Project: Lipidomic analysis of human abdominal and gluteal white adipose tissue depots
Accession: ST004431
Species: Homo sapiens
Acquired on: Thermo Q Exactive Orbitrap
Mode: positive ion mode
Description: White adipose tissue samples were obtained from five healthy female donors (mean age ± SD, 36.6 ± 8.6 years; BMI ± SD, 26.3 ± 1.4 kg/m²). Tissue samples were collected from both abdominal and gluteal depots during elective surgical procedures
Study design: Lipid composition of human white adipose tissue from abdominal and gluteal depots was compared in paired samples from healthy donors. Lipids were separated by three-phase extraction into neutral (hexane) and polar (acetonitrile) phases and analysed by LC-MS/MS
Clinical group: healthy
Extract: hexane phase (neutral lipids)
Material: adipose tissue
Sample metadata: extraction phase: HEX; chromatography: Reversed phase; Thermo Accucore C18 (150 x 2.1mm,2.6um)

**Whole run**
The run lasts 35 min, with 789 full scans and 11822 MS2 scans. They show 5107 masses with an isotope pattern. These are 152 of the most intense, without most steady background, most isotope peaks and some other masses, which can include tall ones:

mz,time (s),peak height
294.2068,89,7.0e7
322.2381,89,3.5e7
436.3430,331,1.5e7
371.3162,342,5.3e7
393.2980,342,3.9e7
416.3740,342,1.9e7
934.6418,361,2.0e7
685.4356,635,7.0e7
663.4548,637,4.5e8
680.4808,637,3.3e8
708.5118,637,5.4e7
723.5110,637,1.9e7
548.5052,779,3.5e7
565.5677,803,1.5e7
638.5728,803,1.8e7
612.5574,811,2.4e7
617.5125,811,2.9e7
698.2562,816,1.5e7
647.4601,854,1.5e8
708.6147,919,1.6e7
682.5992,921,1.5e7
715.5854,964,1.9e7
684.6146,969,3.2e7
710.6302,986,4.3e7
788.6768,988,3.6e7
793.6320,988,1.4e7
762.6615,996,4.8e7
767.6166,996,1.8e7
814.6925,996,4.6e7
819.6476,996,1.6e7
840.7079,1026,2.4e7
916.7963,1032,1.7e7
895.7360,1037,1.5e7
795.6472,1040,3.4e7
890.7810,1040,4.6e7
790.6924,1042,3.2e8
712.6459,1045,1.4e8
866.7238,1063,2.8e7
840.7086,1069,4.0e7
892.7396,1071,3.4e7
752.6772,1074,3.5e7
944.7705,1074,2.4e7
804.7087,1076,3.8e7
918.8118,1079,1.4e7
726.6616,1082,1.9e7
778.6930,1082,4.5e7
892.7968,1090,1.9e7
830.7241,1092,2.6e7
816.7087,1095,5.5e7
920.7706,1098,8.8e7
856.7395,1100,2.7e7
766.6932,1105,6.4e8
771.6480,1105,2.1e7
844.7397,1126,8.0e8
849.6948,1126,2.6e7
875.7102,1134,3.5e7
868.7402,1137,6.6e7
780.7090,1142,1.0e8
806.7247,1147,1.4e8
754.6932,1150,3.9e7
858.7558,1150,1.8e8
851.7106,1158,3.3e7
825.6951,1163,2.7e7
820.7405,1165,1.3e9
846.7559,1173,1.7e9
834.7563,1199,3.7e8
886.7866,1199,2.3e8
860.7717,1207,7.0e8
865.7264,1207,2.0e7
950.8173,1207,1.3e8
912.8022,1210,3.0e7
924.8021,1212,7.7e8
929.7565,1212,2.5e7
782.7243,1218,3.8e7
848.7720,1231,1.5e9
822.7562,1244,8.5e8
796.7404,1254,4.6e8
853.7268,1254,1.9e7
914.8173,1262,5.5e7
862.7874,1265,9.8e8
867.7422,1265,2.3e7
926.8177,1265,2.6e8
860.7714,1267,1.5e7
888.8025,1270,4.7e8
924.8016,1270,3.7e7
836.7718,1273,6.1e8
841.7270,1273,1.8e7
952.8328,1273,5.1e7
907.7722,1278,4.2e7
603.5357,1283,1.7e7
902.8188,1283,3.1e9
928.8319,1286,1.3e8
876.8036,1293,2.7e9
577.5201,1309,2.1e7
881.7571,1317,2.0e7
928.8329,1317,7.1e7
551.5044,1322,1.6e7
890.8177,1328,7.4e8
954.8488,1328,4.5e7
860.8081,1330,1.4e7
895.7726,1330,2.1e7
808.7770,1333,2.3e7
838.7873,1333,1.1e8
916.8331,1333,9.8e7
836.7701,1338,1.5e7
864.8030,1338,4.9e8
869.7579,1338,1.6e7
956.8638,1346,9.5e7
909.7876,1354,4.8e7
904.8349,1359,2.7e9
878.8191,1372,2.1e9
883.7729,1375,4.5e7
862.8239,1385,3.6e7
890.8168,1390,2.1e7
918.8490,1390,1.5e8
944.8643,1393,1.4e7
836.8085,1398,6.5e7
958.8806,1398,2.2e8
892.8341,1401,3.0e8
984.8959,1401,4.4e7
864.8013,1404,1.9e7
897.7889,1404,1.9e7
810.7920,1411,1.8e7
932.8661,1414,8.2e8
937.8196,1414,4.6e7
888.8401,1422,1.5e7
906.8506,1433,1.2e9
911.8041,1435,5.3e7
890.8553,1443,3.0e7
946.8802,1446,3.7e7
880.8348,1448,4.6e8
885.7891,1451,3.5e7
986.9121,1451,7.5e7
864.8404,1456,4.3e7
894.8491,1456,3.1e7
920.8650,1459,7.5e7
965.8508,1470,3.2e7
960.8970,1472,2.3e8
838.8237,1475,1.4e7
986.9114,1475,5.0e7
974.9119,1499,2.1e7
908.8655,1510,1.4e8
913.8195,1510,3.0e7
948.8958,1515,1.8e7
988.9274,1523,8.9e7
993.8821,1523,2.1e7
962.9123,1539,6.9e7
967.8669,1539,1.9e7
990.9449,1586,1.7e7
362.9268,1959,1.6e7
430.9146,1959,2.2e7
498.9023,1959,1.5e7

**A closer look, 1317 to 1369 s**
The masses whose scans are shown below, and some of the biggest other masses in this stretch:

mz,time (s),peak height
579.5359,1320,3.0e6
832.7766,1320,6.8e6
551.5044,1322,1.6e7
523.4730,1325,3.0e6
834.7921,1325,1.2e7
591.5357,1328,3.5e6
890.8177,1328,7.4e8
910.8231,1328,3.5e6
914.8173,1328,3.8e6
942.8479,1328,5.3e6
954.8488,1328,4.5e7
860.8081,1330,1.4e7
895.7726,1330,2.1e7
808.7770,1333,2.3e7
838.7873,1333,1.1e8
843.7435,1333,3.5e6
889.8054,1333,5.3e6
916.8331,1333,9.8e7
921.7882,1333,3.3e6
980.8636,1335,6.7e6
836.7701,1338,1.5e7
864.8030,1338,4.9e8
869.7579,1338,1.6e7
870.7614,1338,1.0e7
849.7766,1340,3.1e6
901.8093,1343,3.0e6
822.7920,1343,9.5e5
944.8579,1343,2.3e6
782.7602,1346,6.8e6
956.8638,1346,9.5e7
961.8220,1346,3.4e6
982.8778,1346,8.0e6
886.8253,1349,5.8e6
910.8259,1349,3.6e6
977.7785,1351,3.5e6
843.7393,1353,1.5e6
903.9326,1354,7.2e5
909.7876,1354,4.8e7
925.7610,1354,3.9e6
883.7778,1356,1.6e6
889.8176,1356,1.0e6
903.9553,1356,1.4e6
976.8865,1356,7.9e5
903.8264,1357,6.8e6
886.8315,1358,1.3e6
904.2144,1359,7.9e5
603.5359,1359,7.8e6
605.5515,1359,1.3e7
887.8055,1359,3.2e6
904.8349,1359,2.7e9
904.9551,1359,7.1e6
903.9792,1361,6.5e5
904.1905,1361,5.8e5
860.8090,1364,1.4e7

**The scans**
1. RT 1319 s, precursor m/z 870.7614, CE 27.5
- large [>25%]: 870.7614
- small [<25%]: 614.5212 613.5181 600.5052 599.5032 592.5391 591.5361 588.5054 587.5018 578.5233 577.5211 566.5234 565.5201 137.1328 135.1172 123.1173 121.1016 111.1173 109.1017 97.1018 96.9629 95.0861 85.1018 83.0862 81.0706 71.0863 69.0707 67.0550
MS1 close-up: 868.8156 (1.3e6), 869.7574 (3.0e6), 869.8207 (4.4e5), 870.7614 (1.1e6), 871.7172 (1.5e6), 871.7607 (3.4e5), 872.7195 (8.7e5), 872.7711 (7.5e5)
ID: Ion formula probably C54H102NaO6+.

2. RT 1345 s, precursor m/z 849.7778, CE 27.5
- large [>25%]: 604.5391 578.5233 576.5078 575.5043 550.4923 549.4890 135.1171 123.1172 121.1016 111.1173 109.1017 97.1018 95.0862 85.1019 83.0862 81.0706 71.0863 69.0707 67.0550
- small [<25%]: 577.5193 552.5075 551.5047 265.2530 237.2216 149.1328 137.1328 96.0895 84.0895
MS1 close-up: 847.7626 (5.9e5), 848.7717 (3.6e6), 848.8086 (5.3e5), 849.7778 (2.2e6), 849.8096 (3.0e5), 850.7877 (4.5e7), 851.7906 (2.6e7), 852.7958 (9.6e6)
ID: Composition C53H102NO6+; not identified further. The selected precursor is its M+1 isotope peak.

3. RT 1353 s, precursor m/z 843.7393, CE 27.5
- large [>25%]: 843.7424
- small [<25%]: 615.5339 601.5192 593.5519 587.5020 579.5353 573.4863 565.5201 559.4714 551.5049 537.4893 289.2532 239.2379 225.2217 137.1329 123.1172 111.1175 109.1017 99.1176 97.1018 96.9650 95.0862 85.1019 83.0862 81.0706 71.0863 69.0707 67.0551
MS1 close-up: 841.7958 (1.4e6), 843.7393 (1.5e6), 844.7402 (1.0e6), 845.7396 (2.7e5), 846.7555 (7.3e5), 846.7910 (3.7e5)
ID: Ion formula probably C52H100NaO6+.
Annotated peaks:
  67.0551: C5H7+
  69.0707: C5H9+
  71.0863: C5H11+
  81.0706: C6H9+
  83.0862: C6H11+
  85.1019: C6H13+
  95.0862: C7H11+
  97.1018: C7H13+
  99.1176: C7H15+
  109.1017: C8H13+
  111.1175: C8H15+
  225.2217: C15H29O+
  239.2379: C16H31O+
  289.2532: C20H33O+
  559.4714: C34H64NaO4+
  573.4863: C35H66NaO4+
  587.5020: C36H68NaO4+
  601.5192: C37H70NaO4+
  615.5339: C38H72NaO4+
  843.7424: C52H100NaO6+ (precursor)

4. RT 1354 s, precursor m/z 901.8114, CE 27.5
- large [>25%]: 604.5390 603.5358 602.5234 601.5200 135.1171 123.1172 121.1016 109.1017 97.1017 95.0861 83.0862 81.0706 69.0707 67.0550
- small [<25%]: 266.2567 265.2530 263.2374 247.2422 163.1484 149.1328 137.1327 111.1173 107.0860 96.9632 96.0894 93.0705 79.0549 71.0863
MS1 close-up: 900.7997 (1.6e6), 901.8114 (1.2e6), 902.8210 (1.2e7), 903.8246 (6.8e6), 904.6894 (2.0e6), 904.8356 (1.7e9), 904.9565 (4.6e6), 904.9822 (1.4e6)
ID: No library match. No formula scored well. Small ions: 163.1484 C12H19+, 111.1173 C8H15+, 109.1017 C8H13+, 107.0860 C8H11+, 97.1017 C7H13+, 95.0861 C7H11+, 93.0705 C7H9+, 83.0862 C6H11+, 81.0706 C6H9+, 79.0549 C6H7+, 71.0863 C5H11+, 69.0707 C5H9+, 67.0550 C5H7+.

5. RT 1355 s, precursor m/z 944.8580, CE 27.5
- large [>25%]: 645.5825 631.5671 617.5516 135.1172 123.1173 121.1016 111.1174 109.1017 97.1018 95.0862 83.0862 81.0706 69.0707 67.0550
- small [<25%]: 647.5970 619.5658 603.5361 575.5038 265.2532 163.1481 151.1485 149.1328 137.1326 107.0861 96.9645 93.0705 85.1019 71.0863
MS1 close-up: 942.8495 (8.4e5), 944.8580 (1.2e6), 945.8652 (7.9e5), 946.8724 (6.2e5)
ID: Ion formula probably C60H112NO6+.

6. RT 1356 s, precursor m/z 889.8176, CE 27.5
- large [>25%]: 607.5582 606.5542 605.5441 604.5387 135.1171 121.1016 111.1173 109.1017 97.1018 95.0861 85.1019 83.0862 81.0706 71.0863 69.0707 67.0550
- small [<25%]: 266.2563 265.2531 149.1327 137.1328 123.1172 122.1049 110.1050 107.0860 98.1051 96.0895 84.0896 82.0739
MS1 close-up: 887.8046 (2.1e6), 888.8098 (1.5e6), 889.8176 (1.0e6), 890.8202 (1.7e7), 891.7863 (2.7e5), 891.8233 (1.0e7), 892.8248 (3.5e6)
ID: Ion formula probably C57H107O6+.

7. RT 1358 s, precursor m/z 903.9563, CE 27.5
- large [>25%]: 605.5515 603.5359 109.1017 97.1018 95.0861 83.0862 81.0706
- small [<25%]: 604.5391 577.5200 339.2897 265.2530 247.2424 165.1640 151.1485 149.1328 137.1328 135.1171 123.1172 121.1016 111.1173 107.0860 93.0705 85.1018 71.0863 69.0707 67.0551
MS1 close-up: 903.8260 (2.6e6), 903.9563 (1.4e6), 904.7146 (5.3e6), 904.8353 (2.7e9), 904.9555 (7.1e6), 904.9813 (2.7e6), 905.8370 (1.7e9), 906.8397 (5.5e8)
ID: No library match. No formula scored well. Small ions: 151.1485 C11H19+, 111.1173 C8H15+, 109.1017 C8H13+, 107.0860 C8H11+, 97.1018 C7H13+, 95.0861 C7H11+, 93.0705 C7H9+, 85.1018 C6H13+, 83.0862 C6H11+, 81.0706 C6H9+, 71.0863 C5H11+, 69.0707 C5H9+, 67.0551 C5H7+. The spectrum may be mixed.

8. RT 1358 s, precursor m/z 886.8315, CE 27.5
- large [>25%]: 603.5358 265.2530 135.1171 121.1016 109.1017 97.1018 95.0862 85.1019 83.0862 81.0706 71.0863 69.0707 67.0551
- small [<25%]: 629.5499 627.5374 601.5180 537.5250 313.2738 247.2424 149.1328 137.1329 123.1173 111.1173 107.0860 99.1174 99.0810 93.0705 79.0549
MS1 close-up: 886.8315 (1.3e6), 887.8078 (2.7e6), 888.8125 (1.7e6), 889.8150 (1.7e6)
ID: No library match. No formula scored well. Small ions: 111.1173 C8H15+, 109.1017 C8H13+, 107.0860 C8H11+, 99.1174 C7H15+, 99.0810 C6H11O+, 97.1018 C7H13+, 95.0862 C7H11+, 93.0705 C7H9+, 85.1019 C6H13+, 83.0862 C6H11+, 81.0706 C6H9+, 79.0549 C6H7+, 71.0863 C5H11+, 69.0707 C5H9+, 67.0551 C5H7+.

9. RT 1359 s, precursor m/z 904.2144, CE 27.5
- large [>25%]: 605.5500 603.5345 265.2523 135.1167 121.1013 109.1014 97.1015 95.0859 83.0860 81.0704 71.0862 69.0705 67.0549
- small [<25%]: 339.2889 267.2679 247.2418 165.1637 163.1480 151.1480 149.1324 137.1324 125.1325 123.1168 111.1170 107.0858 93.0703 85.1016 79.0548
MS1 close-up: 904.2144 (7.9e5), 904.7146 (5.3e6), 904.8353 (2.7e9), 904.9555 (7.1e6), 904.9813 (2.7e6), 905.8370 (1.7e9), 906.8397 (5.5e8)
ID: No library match. No formula scored well. Small ions: 111.1170 C8H15+, 109.1014 C8H13+, 107.0858 C8H11+, 97.1015 C7H13+, 95.0859 C7H11+, 93.0703 C7H9+, 85.1016 C6H13+, 83.0860 C6H11+, 81.0704 C6H9+, 71.0862 C5H11+, 69.0705 C5H9+, 67.0549 C5H7+. The spectrum may be mixed.

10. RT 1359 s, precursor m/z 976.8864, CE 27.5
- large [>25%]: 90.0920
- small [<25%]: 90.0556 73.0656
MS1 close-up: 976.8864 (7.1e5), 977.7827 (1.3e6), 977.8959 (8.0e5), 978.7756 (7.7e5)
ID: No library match. No formula scored well. Small ions: 90.0920 C4H12NO+, 73.0656 C4H9O+.

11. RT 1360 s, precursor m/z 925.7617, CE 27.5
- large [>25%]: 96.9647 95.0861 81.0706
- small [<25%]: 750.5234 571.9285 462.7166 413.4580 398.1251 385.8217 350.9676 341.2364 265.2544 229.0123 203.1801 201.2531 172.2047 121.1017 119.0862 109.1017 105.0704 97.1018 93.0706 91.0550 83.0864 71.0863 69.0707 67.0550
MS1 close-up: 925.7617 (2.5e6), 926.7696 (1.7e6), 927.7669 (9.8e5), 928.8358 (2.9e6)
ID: Ion formula probably C57H106KO6+. Another ion of the same compound would help confirm this.
Annotated peaks:
  67.0550: C5H7+
  69.0707: C5H9+
  71.0863: C5H11+
  81.0706: C6H9+
  83.0864: C6H11+
  91.0550: C7H7+
  93.0706: C7H9+
  95.0861: C7H11+
  97.1018: C7H13+
  105.0704: C8H9+
  109.1017: C8H13+
  119.0862: C9H11+
  203.1801: C15H23+
  229.0123: C7H10KO6+
  265.2544: C18H33O+

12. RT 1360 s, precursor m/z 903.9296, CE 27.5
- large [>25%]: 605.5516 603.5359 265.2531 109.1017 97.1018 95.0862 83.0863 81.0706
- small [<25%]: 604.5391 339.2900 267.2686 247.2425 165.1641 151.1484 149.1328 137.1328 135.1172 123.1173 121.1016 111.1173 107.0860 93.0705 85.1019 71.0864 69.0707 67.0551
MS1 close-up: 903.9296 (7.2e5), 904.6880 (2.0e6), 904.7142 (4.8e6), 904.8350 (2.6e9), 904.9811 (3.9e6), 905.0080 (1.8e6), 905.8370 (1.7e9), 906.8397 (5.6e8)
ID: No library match. No formula scored well. Small ions: 111.1173 C8H15+, 109.1017 C8H13+, 107.0860 C8H11+, 97.1018 C7H13+, 95.0862 C7H11+, 93.0705 C7H9+, 85.1019 C6H13+, 83.0863 C6H11+, 81.0706 C6H9+, 71.0864 C5H11+, 69.0707 C5H9+, 67.0551 C5H7+. The spectrum may be mixed.

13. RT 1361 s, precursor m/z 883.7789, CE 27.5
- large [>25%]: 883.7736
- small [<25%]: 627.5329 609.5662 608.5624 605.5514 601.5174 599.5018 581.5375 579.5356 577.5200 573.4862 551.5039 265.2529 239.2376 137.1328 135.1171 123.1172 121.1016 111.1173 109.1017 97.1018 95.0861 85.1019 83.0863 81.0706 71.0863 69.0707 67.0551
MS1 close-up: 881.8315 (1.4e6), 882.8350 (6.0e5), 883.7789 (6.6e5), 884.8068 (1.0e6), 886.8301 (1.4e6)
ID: Composition C55H104NaO6+; not identified further. Likely class: Glycerolipids.
Annotated peaks:
  67.0551: C5H7+
  69.0707: C5H9+
  71.0863: C5H11+
  81.0706: C6H9+
  83.0863: C6H11+
  85.1019: C6H13+
  95.0861: C7H11+
  97.1018: C7H13+
  109.1017: C8H13+
  111.1173: C8H15+
  239.2376: C16H31O+
  265.2529: C18H33O+
  551.5039: C33H68NaO4+
  573.4862: C35H66NaO4+
  599.5018: C37H68NaO4+
  601.5174: C37H70NaO4+
  883.7736: C55H104NaO6+ (precursor)

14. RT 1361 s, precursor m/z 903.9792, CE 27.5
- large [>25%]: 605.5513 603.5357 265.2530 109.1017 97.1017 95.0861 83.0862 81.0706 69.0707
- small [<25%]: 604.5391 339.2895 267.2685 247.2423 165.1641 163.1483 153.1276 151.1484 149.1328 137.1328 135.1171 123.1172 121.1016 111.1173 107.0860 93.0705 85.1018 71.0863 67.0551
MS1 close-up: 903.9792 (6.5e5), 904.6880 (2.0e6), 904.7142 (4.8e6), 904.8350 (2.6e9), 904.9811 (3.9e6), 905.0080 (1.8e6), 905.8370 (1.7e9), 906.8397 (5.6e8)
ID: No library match. No formula scored well. Small ions: 151.1484 C11H19+, 111.1173 C8H15+, 109.1017 C8H13+, 107.0860 C8H11+, 97.1017 C7H13+, 95.0861 C7H11+, 93.0705 C7H9+, 85.1018 C6H13+, 83.0862 C6H11+, 81.0706 C6H9+, 71.0863 C5H11+, 69.0707 C5H9+, 67.0551 C5H7+. The spectrum may be mixed.

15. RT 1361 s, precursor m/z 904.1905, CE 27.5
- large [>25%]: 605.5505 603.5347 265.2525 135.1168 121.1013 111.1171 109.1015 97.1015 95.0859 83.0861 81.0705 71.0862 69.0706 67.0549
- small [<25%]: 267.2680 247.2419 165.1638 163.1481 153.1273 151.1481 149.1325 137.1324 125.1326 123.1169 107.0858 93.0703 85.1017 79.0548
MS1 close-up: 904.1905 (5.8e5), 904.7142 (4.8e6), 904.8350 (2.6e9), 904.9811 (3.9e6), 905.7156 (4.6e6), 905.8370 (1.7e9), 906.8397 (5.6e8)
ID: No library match. No formula scored well. Small ions: 125.1326 C9H17+, 111.1171 C8H15+, 109.1015 C8H13+, 107.0858 C8H11+, 97.1015 C7H13+, 95.0859 C7H11+, 93.0703 C7H9+, 85.1017 C6H13+, 83.0861 C6H11+, 81.0705 C6H9+, 79.0548 C6H7+, 71.0862 C5H11+, 69.0706 C5H9+, 67.0549 C5H7+. The spectrum may be mixed.

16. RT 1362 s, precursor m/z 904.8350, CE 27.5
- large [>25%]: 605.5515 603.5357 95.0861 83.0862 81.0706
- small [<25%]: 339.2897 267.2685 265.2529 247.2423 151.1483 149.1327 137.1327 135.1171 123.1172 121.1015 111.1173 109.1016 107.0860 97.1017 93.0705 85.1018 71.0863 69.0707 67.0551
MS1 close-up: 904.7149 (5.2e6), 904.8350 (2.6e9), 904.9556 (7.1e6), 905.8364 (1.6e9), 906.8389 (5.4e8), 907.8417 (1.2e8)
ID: Comes out with scan 11, and the two masses fit one molecule, C57H106O6, as [M+K]+ there and [M+NH4]+ here. Lipid: TG 54:2 (C57H106O6, [M+NH4]+). Sum composition; the individual chains are not resolved.
Annotated peaks:
  67.0551: C5H7+
  69.0707: C5H9+
  71.0863: C5H11+
  81.0706: C6H9+
  83.0862: C6H11+
  85.1018: C6H13+
  93.0705: C7H9+
  95.0861: C7H11+
  97.1017: C7H13+
  107.0860: C8H11+
  109.1016: C8H13+
  111.1173: C8H15+
  151.1483: C11H19+
  247.2423: C18H31+
  265.2529: C18H33O+
  603.5357: C39H71O4+
  605.5515: C39H73O4+

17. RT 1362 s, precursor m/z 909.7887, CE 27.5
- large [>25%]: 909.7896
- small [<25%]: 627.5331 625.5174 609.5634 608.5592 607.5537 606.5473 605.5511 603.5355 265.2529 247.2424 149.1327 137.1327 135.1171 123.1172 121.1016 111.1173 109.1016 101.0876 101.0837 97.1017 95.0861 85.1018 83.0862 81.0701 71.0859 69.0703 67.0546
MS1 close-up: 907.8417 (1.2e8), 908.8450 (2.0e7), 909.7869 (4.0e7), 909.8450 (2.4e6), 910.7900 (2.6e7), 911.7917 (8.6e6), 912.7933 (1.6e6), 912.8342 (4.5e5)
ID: Elutes with scan 16, and together they fit one molecule, C57H106O6, as [M+NH4]+ there and [M+Na]+ here. The ion is then C57H106NaO6+.
Annotated peaks:
  67.0546: C5H7+
  69.0703: C5H9+
  71.0859: C5H11+
  81.0701: C6H9+
  83.0862: C6H11+
  85.1018: C6H13+
  95.0861: C7H11+
  97.1017: C7H13+
  109.1016: C8H13+
  111.1173: C8H15+
  247.2424: C18H31+
  265.2529: C18H33O+
  609.5634: C42H73O2+
  625.5174: C39H70NaO4+
  627.5331: C39H72NaO4+
  909.7896: C57H106NaO6+ (precursor)

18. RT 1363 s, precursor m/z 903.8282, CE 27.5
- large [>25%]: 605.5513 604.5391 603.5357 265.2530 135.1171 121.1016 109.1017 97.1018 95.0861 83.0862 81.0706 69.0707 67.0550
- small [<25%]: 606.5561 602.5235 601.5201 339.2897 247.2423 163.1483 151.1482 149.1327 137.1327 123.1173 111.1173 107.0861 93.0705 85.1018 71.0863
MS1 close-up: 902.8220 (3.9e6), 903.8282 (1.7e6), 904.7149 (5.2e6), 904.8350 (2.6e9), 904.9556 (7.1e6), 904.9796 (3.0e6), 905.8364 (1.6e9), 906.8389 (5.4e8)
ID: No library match. No formula scored well. Small ions: 163.1483 C12H19+, 111.1173 C8H15+, 109.1017 C8H13+, 107.0861 C8H11+, 97.1018 C7H13+, 95.0861 C7H11+, 93.0705 C7H9+, 85.1018 C6H13+, 83.0862 C6H11+, 81.0706 C6H9+, 71.0863 C5H11+, 69.0707 C5H9+, 67.0550 C5H7+. The spectrum may be mixed.

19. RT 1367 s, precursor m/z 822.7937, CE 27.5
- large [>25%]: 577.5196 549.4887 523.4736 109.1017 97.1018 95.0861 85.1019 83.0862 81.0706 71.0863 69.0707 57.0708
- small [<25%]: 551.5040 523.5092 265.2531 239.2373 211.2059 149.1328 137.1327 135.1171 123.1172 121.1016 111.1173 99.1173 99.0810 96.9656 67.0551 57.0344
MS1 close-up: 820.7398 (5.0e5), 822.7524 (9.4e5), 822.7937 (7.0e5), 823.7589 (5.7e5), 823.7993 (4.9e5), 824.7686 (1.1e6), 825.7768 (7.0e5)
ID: Ion formula probably C52H104NO5+. The spectrum may be mixed.
Annotated peaks:
  57.0344: C3H5O+
  57.0708: C4H9+
  67.0551: C5H7+
  69.0707: C5H9+
  71.0863: C5H11+
  81.0706: C6H9+
  83.0862: C6H11+
  85.1019: C6H13+
  95.0861: C7H11+
  97.1018: C7H13+
  99.0810: C6H11O+
  99.1173: C7H15+
  109.1017: C8H13+
  111.1173: C8H15+
  211.2059: C14H27O+
  239.2373: C16H31O+
  265.2531: C18H33O+
  523.4736: C33H63O4+
  523.5092: C34H67O3+
  551.5040: C35H67O4+

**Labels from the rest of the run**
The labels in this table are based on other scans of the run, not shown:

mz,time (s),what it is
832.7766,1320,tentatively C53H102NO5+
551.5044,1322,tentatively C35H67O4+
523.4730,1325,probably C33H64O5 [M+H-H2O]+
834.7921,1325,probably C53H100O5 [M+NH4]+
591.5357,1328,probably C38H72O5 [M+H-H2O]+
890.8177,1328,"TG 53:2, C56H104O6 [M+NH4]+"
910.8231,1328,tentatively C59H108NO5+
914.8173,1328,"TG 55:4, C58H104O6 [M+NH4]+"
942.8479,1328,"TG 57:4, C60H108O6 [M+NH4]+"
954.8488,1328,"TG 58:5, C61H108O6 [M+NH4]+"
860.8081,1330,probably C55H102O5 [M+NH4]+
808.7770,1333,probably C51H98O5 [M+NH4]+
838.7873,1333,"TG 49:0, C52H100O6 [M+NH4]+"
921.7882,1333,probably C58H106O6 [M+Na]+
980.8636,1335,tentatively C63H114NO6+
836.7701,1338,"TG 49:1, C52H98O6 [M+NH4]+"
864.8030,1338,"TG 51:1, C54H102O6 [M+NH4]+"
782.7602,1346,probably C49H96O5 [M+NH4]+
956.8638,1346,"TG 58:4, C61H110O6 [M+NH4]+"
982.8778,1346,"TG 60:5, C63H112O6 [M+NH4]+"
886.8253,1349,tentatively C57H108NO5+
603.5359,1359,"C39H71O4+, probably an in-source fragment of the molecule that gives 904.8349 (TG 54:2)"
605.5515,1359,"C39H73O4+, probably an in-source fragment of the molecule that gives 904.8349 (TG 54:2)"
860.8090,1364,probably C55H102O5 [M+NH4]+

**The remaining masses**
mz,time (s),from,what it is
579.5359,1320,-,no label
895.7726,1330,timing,probably [M+Na]+ of the molecule that gives 890.8177 (TG 53:2)
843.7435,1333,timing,probably [M+Na]+ of the molecule that gives 838.7873 (TG 49:0)
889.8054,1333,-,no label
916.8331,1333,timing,probably [M+NH4]+ of the molecule that gives 921.7882 (C58H106O6)
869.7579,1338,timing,probably [M+Na]+ of the molecule that gives 864.8030 (TG 51:1)
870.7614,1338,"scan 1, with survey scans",probably an isotope peak of 869.7579
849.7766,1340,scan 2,perhaps an isotope peak of C53H102NO6+
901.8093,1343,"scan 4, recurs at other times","no label (perhaps background, or a peak's tail)"
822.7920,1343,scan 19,tentatively C52H104NO5+ (the spectrum may be mixed)
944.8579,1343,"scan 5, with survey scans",probably an isotope peak of 942.8479
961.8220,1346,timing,probably [M+Na]+ of the molecule that gives 956.8638 (TG 58:4)
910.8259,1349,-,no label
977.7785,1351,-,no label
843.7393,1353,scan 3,tentatively C52H100NaO6+
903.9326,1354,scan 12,no label
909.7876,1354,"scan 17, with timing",probably [M+Na]+ of the molecule that gives 904.8349 (TG 54:2)
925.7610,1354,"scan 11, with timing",probably [M+K]+ of the molecule that gives 904.8349 (TG 54:2)
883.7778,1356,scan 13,C55H104NaO6+
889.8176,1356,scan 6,perhaps an isotope peak of C57H107O6+
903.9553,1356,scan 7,no label
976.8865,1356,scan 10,no label
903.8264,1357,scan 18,no label
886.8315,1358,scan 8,no label
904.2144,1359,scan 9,no label
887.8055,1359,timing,probably [M+H]+ of the molecule that gives 904.8349 (TG 54:2)
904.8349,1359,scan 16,"TG 54:2, C57H106O6 [M+NH4]+"
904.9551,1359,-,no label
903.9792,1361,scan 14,no label
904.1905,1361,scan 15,no label

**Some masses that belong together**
- At 1328 s, 2 masses probably come from one molecule, TG 53:2 (C56H104O6): 890.8177 [M+NH4]+ and 895.7726 [M+Na]+.
- At 1333 s, 2 masses probably come from one molecule, TG 49:0 (C52H100O6): 838.7873 [M+NH4]+ and 843.7435 [M+Na]+.
- At 1333 s, 2 masses probably come from one molecule, C58H106O6: 921.7882 [M+Na]+ and 916.8331 [M+NH4]+.
- At 1338 s, 2 masses probably come from one molecule, TG 51:1 (C54H102O6): 864.8030 [M+NH4]+ and 869.7579 [M+Na]+.
- At 1346 s, 2 masses probably come from one molecule, TG 58:4 (C61H110O6): 956.8638 [M+NH4]+ and 961.8220 [M+Na]+.
- At 1359 s, 6 masses probably come from one molecule, TG 54:2 (C57H106O6): 904.8349 [M+NH4]+, 887.8055 [M+H]+, 909.7876 [M+Na]+, 925.7610 [M+K]+, 603.5359 fragment and 605.5515 fragment.